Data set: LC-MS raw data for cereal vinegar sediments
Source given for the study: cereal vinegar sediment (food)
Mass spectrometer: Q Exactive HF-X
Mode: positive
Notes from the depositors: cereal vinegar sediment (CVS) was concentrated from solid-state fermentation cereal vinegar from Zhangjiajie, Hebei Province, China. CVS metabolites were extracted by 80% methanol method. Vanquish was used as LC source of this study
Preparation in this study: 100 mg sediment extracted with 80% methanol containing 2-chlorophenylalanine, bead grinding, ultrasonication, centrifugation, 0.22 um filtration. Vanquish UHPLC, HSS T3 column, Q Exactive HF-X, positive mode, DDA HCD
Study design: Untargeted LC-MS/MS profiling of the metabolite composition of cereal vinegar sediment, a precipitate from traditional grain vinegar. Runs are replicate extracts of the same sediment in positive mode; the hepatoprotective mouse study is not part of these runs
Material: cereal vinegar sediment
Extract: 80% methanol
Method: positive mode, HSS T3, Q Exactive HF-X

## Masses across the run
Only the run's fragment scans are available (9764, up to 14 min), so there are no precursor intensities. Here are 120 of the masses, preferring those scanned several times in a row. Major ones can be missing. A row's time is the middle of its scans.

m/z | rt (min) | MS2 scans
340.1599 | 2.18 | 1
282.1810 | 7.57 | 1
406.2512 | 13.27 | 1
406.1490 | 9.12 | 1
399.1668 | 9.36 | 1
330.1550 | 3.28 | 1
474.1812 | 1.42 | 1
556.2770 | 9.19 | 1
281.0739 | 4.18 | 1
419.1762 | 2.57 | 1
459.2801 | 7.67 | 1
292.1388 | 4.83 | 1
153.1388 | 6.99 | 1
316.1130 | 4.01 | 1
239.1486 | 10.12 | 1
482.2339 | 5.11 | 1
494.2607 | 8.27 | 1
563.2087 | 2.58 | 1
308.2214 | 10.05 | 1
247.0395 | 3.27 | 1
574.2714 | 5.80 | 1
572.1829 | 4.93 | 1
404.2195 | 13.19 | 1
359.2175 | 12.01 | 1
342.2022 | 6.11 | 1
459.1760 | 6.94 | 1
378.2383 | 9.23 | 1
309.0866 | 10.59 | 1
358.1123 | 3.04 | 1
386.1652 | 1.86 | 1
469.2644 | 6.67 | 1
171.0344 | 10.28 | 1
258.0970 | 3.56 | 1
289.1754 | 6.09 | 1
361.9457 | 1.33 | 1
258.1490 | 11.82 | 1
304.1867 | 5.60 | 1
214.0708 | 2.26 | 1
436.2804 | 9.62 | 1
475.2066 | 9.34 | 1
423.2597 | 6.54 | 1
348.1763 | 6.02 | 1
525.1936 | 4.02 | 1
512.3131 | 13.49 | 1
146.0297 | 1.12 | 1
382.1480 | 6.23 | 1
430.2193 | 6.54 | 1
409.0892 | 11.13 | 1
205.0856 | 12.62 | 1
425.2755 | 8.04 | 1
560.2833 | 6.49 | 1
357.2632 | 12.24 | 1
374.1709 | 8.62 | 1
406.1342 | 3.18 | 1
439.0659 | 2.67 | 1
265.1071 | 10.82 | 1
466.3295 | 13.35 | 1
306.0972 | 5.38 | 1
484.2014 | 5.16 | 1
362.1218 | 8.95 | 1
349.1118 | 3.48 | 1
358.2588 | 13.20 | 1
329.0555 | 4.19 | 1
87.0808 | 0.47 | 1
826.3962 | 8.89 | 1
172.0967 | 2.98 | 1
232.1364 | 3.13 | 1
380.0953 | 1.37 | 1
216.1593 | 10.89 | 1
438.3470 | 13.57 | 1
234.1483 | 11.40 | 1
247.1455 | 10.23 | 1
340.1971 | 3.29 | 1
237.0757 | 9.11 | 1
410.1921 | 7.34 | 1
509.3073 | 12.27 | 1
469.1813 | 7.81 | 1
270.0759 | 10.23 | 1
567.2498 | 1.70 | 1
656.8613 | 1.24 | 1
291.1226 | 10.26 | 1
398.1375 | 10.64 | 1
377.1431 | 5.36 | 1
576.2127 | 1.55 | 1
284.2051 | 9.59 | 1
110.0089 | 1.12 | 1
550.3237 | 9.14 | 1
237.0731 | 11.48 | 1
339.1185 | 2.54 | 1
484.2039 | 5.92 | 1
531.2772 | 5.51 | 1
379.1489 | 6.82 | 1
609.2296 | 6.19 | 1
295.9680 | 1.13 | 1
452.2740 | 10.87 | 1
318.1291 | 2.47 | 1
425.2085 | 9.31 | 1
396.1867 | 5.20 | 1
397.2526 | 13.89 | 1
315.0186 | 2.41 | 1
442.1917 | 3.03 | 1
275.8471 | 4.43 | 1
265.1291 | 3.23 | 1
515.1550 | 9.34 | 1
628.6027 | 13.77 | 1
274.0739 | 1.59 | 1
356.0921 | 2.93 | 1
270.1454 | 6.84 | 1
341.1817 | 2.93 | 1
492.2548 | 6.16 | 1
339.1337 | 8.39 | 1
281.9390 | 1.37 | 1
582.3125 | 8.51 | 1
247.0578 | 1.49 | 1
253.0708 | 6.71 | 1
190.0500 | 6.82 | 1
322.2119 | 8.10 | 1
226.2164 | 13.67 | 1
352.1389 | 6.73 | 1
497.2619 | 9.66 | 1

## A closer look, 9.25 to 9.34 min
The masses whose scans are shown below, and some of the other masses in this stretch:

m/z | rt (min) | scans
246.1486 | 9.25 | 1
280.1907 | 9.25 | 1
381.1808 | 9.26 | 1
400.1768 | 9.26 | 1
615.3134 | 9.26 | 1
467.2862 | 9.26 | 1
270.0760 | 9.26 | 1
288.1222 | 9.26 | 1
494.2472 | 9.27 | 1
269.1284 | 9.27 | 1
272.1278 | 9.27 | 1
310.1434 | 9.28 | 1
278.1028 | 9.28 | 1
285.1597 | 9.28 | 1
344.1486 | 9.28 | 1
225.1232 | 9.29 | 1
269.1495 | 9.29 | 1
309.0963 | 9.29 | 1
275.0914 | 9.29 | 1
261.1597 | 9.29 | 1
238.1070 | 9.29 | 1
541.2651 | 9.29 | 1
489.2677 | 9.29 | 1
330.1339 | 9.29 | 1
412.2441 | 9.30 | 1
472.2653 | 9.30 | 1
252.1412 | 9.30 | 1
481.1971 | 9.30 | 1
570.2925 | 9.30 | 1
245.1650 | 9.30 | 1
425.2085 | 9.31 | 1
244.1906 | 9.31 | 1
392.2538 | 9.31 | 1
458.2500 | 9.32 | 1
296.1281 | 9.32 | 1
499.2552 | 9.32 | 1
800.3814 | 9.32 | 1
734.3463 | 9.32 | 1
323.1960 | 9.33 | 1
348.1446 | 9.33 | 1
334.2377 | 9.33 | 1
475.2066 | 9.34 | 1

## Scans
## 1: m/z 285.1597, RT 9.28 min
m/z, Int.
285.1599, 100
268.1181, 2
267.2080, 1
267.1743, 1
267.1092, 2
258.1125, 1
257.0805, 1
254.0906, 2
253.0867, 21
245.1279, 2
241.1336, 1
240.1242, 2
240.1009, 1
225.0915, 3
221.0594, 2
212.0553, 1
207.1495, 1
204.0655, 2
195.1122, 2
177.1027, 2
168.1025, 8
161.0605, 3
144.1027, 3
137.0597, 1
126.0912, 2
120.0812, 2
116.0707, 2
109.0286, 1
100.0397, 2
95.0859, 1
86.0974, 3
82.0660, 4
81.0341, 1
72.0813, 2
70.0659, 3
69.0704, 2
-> Ion formula probably C17H21N2O2+. Confidence 0.53.
Annotated peaks: m/z 69.0704 C5H9+; m/z 70.0659 C4H8N+; m/z 72.0813 C4H10N+; m/z 81.0341 C5H5O+; m/z 82.0660 C5H8N+; m/z 86.0974 C5H12N+ (C12H9NO2 lost); m/z 95.0859 C7H11+ (C10H10N2O2 lost); m/z 100.0397 C4H6NO2+ (C13H15N lost); m/z 109.0286 C6H5O2+ (C11H16N2 lost); m/z 116.0707 C5H10NO2+ (C12H11N lost); m/z 120.0812 C8H10N+ (C9H11NO2 lost); m/z 126.0912 C7H12NO+ (C10H9NO lost); m/z 137.0597 C8H9O2+ (C9H12N2 lost); m/z 144.1027 C7H14NO2+ (C10H7N lost); m/z 161.0605 C10H9O2+ (C7H12N2 lost); m/z 168.1025 C9H14NO2+ (C8H7N lost); m/z 177.1027 C10H13N2O+ (C7H8O lost); m/z 225.0915 C15H13O2+ (C2H8N2 lost); m/z 285.1599 precursor

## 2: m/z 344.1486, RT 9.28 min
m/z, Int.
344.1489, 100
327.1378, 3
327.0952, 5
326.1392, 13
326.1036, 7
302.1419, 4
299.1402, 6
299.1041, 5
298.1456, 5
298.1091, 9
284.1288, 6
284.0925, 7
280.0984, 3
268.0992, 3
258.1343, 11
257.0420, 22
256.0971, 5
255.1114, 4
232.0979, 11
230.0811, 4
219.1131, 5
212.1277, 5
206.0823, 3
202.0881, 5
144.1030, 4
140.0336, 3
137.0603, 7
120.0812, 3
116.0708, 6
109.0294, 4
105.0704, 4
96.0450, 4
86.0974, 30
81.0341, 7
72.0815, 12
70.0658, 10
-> Ion formula probably C19H22NO5+. Confidence 0.82.
Annotated peaks: m/z 70.0658 C4H8N+; m/z 72.0815 C4H10N+; m/z 81.0341 C5H5O+; m/z 86.0974 C5H12N+; m/z 96.0450 C5H6NO+; m/z 105.0704 C8H9+; m/z 109.0294 C6H5O2+; m/z 116.0708 C5H10NO2+; m/z 120.0812 C8H10N+; m/z 137.0603 C8H9O2+; m/z 144.1030 C7H14NO2+; m/z 202.0881 C12H12NO2+ (C7H10O3 lost); m/z 206.0823 C11H12NO3+ (C8H10O2 lost); m/z 232.0979 C13H14NO3+ (C6H8O2 lost); m/z 255.1114 C12H17NO5+•; m/z 256.0971 C15H14NO3+ (C4H8O2 lost); m/z 280.0984 C17H14NO3+; m/z 284.0925 C16H14NO4+ (C3H8O lost); m/z 284.1288 C17H18NO3+ (C2H4O2 lost); m/z 298.1091 C17H16NO4+ (C2H6O lost); m/z 298.1456 C18H20NO3+ (CH2O2 lost); m/z 326.1392 C19H20NO4+ (H2O lost); m/z 344.1489 precursor

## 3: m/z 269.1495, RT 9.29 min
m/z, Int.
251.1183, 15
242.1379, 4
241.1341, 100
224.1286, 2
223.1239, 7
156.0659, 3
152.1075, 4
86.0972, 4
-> Ion formula probably C13H21N2O4+. This ion alone may not settle the call.

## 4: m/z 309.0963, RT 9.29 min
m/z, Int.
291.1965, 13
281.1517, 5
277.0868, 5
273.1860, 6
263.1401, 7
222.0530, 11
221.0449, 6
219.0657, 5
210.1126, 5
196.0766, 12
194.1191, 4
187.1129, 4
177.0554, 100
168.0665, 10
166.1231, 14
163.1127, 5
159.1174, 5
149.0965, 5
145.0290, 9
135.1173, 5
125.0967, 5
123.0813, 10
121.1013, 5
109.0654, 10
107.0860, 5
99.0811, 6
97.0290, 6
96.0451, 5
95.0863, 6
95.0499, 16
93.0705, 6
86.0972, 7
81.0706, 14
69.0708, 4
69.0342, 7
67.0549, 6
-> C15H17O7+; most likely C15H16O7 as [M+H]+. No structure assigned. Confidence 0.75.
Annotated peaks: m/z 67.0549 C5H7+; m/z 69.0342 C4H5O+; m/z 69.0708 C5H9+; m/z 81.0706 C6H9+; m/z 93.0705 C7H9+; m/z 95.0499 C6H7O+; m/z 95.0863 C7H11+; m/z 97.0290 C5H5O2+; m/z 99.0811 C6H11O+; m/z 107.0860 C8H11+; m/z 109.0654 C7H9O+; m/z 121.1013 C9H13+ (C6H4O7 lost); m/z 123.0813 C8H11O+ (C7H6O6 lost); m/z 125.0967 C8H13O+ (C7H4O6 lost); m/z 145.0290 C9H5O2+ (C6H12O5 lost); m/z 149.0965 C10H13O+ (C5H4O6 lost); m/z 159.1174 C12H15+ (C3H2O7 lost); m/z 163.1127 C11H15O+ (C4H2O6 lost); m/z 177.0554 C10H9O3+ (C5H8O4 lost); m/z 187.1129 C13H15O+ (C2H2O6 lost); m/z 219.0657 C12H11O4+ (C3H6O3 lost); m/z 221.0449 C11H9O5+ (C4H8O2 lost); m/z 222.0530 C11H10O5+•

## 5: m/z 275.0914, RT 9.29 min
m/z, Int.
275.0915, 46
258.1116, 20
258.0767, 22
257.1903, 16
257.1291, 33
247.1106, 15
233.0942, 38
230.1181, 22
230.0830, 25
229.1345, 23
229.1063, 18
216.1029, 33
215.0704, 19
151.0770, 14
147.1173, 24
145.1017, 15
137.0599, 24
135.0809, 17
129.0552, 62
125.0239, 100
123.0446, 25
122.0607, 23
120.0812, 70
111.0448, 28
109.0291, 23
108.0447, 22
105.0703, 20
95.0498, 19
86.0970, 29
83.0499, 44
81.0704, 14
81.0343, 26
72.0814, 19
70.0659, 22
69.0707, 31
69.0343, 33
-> Mass differences fit C2H4O2 to 215.0704. Small ions: 147.1173 C11H15+, 145.1017 C11H13+, 135.0809 C9H11O+, 129.0552 C6H9O3+, 125.0239 C6H5O3+, 123.0446 C7H7O2+, 122.0607 C7H8NO+, 120.0812 C8H10N+, 111.0448 C6H7O2+, 109.0291 C6H5O2+, 108.0447 C6H6NO+, 105.0703 C8H9+, 95.0498 C6H7O+, 86.0970 C5H12N+, 83.0499 C5H7O+, 81.0704 C6H9+, 81.0343 C5H5O+, 72.0814 C4H10N+, 70.0659 C4H8N+, 69.0707 C5H9+, 69.0343 C4H5O+.

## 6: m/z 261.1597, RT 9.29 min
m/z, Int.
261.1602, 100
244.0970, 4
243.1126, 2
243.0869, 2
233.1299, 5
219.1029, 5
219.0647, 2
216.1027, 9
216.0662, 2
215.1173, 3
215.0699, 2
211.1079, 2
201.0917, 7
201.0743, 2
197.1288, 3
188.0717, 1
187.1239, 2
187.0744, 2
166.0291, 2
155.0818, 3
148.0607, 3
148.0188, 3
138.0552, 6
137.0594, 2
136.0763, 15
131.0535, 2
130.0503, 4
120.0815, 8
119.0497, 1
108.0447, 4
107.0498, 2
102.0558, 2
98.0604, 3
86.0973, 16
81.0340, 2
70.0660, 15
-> Ion formula probably C15H21N2O2+. Confidence 0.67.
Annotated peaks: m/z 70.0660 C4H8N+ (C11H13NO2 lost); m/z 81.0340 C5H5O+ (C10H16N2O lost); m/z 86.0973 C5H12N+ (C10H9NO2 lost); m/z 98.0604 C5H8NO+ (C10H13NO lost); m/z 102.0558 C4H8NO2+ (C11H13N lost); m/z 107.0498 C7H7O+ (C8H14N2O lost); m/z 108.0447 C6H6NO+ (C9H15NO lost); m/z 119.0497 C8H7O+ (C7H14N2O lost); m/z 120.0815 C8H10N+ (C7H11NO2 lost); m/z 136.0763 C8H10NO+ (C7H11NO lost); m/z 137.0594 C8H9O2+ (C7H12N2 lost); m/z 138.0552 C7H8NO2+ (C8H13N lost); m/z 155.0818 C7H11N2O2+ (C8H10 lost); m/z 187.1239 C12H15N2+ (C3H6O2 lost); m/z 188.0717 C11H10NO2+ (C4H11N lost); m/z 197.1288 C10H17N2O2+ (C5H4 lost); m/z 201.0917 C13H13O2+ (C2H8N2 lost); m/z 216.1027 C13H14NO2+ (C2H7N lost); m/z 233.1299 C13H17N2O2+ (C2H4 lost); m/z 261.1602 precursor

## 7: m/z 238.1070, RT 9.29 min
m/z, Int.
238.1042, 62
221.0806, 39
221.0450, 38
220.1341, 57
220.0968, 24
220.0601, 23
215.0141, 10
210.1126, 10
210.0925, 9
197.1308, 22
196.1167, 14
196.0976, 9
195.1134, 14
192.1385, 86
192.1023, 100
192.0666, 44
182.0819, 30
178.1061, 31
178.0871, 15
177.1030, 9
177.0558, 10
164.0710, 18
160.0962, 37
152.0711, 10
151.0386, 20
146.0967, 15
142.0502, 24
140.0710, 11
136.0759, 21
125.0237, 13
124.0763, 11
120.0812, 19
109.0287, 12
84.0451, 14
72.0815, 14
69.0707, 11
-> Mass differences fit NH3 to 221.0806, H2O to 220.0968, CH2O2 to 192.1023, C2H6O to 192.0666. Small ions: 152.0711 C8H10NO2+, 146.0967 C10H12N+, 142.0502 C6H8NO3+, 140.0710 C7H10NO2+, 136.0759 C8H10NO+, 125.0237 C6H5O3+, 124.0763 C7H10NO+, 120.0812 C8H10N+, 109.0287 C6H5O2+, 84.0451 C4H6NO+, 72.0815 C4H10N+, 69.0707 C5H9+.

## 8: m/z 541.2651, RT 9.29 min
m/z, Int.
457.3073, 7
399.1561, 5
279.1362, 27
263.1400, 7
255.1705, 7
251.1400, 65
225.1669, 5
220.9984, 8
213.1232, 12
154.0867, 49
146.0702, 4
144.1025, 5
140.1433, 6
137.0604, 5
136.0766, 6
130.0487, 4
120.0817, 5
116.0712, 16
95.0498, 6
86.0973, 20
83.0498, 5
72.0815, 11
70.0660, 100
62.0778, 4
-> Ion formula probably C28H37N4O7+. This ion alone may not settle the call. Confidence 0.72.
Annotated peaks: m/z 70.0660 C4H8N+; m/z 72.0815 C4H10N+; m/z 83.0498 C5H7O+; m/z 86.0973 C5H12N+; m/z 95.0498 C6H7O+; m/z 116.0712 C5H10NO2+; m/z 120.0817 C8H10N+; m/z 136.0766 C8H10NO+; m/z 137.0604 C8H9O2+; m/z 140.1433 C9H18N+; m/z 144.1025 C7H14NO2+; m/z 154.0867 C8H12NO2+; m/z 251.1400 C13H19N2O3+; m/z 255.1705 C13H23N2O3+; m/z 263.1400 C14H19N2O3+; m/z 279.1362 C14H19N2O4+; m/z 399.1561 C21H23N2O6+ (C7H14N2O lost)

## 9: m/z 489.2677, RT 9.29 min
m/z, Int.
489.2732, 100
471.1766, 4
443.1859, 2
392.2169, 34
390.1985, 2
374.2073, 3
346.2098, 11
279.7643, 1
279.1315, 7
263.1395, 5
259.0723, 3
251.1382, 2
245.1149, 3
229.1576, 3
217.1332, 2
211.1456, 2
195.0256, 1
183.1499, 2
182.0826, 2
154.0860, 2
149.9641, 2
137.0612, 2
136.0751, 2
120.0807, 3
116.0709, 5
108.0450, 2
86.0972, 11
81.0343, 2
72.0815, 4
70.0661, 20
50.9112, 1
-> Small ions: 116.0709 C5H10NO2+, 86.0972 C5H12N+, 81.0343 C5H5O+, 72.0815 C4H10N+.

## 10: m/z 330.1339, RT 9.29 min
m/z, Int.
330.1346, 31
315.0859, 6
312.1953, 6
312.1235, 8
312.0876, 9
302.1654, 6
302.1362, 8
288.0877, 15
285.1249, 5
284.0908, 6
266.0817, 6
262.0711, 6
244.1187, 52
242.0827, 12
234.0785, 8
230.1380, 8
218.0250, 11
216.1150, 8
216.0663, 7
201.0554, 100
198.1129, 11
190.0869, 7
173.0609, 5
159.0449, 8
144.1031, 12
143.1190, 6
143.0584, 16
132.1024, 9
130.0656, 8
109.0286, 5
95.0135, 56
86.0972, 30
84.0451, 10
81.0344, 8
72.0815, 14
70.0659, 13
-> C18H20NO5+; most likely C18H19NO5 as [M+H]+. No structure assigned. Confidence 0.80.
Annotated peaks: m/z 70.0659 C4H8N+; m/z 72.0815 C4H10N+; m/z 81.0344 C5H5O+; m/z 84.0451 C4H6NO+; m/z 86.0972 C5H12N+; m/z 95.0135 C5H3O2+; m/z 109.0286 C6H5O2+; m/z 130.0656 C9H8N+; m/z 132.1024 C6H14NO2+ (C12H6O3 lost); m/z 144.1031 C7H14NO2+ (C11H6O3 lost); m/z 159.0449 C10H7O2+ (C8H13NO3 lost); m/z 173.0609 C11H9O2+ (C7H11NO3 lost); m/z 190.0869 C11H12NO2+ (C7H8O3 lost); m/z 198.1129 C10H16NO3+ (C8H4O2 lost); m/z 201.0554 C12H9O3+ (C6H11NO2 lost); m/z 216.0663 C12H10NO3+ (C6H10O2 lost); m/z 242.0827 C14H12NO3+ (C4H8O2 lost); m/z 266.0817 C16H12NO3+; m/z 288.0877 C15H14NO5+ (C3H6 lost); m/z 312.1235 C18H18NO4+ (H2O lost); m/z 330.1346 precursor

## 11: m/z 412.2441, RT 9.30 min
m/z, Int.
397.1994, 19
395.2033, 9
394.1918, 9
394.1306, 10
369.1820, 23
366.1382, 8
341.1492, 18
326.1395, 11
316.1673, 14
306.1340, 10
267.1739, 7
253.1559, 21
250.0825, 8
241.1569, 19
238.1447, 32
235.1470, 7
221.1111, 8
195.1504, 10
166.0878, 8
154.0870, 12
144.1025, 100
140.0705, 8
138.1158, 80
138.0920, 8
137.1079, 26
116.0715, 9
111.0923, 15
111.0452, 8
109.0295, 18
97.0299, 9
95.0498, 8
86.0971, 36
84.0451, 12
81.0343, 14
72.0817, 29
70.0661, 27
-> [M+H]+ of C20H33N3O6; a weak lead is CCCNC(=O)C1OC1C(=O)NC(C(=O)N1CCCC1C(=O)OCC)C(C)CC or something close to it. Confidence 0.51.
Candidates for C20H33N3O6 [M+H]+, with the chance of each: CCCNC(=O)C1OC1C(=O)NC(C(=O)N1CCCC1C(=O)OCC)C(C)CC (11%); something else (89%)
Annotated peaks: m/z 70.0661 C4H8N+; m/z 72.0817 C4H10N+; m/z 81.0343 C5H5O+; m/z 84.0451 C4H6NO+; m/z 86.0971 C5H12N+; m/z 95.0498 C6H7O+; m/z 109.0295 C6H5O2+; m/z 111.0452 C6H7O2+; m/z 111.0923 C6H11N2+; m/z 116.0715 C5H10NO2+; m/z 137.1079 C8H13N2+; m/z 138.0920 C8H12NO+; m/z 140.0705 C7H10NO2+; m/z 144.1025 C7H14NO2+; m/z 154.0870 C8H12NO2+; m/z 166.0878 C9H12NO2+; m/z 195.1504 C11H19N2O+; m/z 238.1447 C13H20NO3+ (C7H14N2O3 lost); m/z 253.1559 C13H21N2O3+ (C7H13NO3 lost); m/z 316.1673 C17H22N3O3+

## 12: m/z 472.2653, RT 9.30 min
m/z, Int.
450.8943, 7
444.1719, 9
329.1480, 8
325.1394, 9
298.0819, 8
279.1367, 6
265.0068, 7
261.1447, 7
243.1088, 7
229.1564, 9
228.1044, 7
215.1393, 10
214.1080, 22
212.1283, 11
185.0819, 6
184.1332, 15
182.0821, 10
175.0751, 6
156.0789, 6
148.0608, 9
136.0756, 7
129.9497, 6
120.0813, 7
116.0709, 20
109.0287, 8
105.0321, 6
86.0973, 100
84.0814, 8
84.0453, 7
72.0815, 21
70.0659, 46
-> Small ions: 120.0813 C8H10N+, 116.0709 C5H10NO2+, 109.0287 C6H5O2+, 86.0973 C5H12N+, 84.0814 C5H10N+, 84.0453 C4H6NO+, 72.0815 C4H10N+, 70.0659 C4H8N+.

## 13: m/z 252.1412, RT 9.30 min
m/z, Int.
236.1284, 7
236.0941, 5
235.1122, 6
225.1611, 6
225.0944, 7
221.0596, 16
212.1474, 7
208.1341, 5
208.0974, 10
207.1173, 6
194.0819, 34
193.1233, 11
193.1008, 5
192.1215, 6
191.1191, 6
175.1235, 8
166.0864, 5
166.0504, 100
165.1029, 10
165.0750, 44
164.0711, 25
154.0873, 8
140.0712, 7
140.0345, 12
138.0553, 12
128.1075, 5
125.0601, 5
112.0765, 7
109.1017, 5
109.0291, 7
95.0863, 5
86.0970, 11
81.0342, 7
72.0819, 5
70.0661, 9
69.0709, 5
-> Small ions: 112.0765 C6H10NO+, 95.0863 C7H11+, 86.0970 C5H12N+, 81.0342 C5H5O+.

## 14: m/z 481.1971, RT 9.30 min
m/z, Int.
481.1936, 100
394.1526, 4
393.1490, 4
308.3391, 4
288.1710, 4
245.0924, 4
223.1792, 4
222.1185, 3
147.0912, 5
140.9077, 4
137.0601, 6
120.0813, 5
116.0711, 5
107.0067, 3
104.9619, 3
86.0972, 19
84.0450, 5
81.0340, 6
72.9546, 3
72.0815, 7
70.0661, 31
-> Small ions: 120.0813 C8H10N+, 116.0711 C5H10NO2+, 86.0972 C5H12N+, 84.0450 C4H6NO+, 81.0340 C5H5O+, 72.0815 C4H10N+.

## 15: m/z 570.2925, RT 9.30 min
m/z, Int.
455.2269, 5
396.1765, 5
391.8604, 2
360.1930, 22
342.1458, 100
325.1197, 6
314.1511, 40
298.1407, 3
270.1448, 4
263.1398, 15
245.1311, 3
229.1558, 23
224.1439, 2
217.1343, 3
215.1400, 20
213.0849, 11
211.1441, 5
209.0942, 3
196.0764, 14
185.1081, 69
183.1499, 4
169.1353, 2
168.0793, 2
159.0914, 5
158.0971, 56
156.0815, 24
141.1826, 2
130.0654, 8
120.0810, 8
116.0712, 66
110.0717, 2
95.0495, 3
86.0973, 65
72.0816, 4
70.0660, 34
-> Small ions: 158.0971 C11H12N+, 156.0815 C11H10N+, 130.0654 C9H8N+, 120.0810 C8H10N+, 116.0712 C5H10NO2+, 86.0973 C5H12N+, 70.0660 C4H8N+.

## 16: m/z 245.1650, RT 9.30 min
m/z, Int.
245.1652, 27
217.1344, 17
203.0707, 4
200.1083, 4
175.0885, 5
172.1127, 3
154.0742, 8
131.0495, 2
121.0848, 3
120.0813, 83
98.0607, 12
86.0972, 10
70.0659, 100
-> C15H21N2O+; most likely C15H20N2O as [M+H]+. No structure assigned. Confidence 0.77.
Annotated peaks: m/z 70.0659 C4H8N+ (C11H13NO lost); m/z 86.0972 C5H12N+ (C10H9NO lost); m/z 98.0607 C5H8NO+ (C10H13N lost); m/z 120.0813 C8H10N+ (C7H11NO lost); m/z 217.1344 C13H17N2O+ (C2H4 lost); m/z 245.1652 precursor

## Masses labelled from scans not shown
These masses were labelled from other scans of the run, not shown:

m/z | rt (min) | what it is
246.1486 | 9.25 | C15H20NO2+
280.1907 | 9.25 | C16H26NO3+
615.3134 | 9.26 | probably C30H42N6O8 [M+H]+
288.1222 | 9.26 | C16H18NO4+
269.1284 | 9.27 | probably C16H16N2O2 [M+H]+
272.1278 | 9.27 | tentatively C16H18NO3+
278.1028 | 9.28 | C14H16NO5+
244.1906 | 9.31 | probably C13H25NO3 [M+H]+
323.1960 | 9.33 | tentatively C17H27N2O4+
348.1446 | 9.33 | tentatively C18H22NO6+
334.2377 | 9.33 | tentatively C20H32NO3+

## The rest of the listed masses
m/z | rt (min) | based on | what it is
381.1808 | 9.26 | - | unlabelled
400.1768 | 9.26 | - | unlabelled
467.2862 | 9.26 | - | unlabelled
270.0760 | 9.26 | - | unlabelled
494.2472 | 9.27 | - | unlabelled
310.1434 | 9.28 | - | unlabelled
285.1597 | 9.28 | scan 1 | tentatively C17H21N2O2+
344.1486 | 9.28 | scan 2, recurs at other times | tentatively C19H22NO5+ (perhaps background, or a peak's tail)
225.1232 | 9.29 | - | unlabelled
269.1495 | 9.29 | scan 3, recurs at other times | tentatively C13H21N2O4+ (perhaps background, or a peak's tail)
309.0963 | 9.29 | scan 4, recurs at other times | probably C15H16O7 [M+H]+ (perhaps background, or a peak's tail)
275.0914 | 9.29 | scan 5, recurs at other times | unlabelled (perhaps background, or a peak's tail)
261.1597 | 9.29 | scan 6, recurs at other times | tentatively C15H21N2O2+ (perhaps background, or a peak's tail)
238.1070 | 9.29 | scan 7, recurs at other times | unlabelled (perhaps background, or a peak's tail)
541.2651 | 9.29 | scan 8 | tentatively C28H37N4O7+
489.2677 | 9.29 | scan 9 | unlabelled
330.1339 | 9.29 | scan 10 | probably C18H19NO5 [M+H]+
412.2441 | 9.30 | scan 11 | tentatively CCCNC(=O)C1OC1C(=O)NC(C(=O)N1CCCC1C(=O)OCC)C(C)CC or an isomer, C20H33N3O6 [M+H]+
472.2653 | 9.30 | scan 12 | unlabelled
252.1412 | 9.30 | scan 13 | unlabelled
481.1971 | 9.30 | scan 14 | unlabelled
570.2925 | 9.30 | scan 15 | unlabelled
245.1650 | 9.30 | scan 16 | probably C15H20N2O [M+H]+
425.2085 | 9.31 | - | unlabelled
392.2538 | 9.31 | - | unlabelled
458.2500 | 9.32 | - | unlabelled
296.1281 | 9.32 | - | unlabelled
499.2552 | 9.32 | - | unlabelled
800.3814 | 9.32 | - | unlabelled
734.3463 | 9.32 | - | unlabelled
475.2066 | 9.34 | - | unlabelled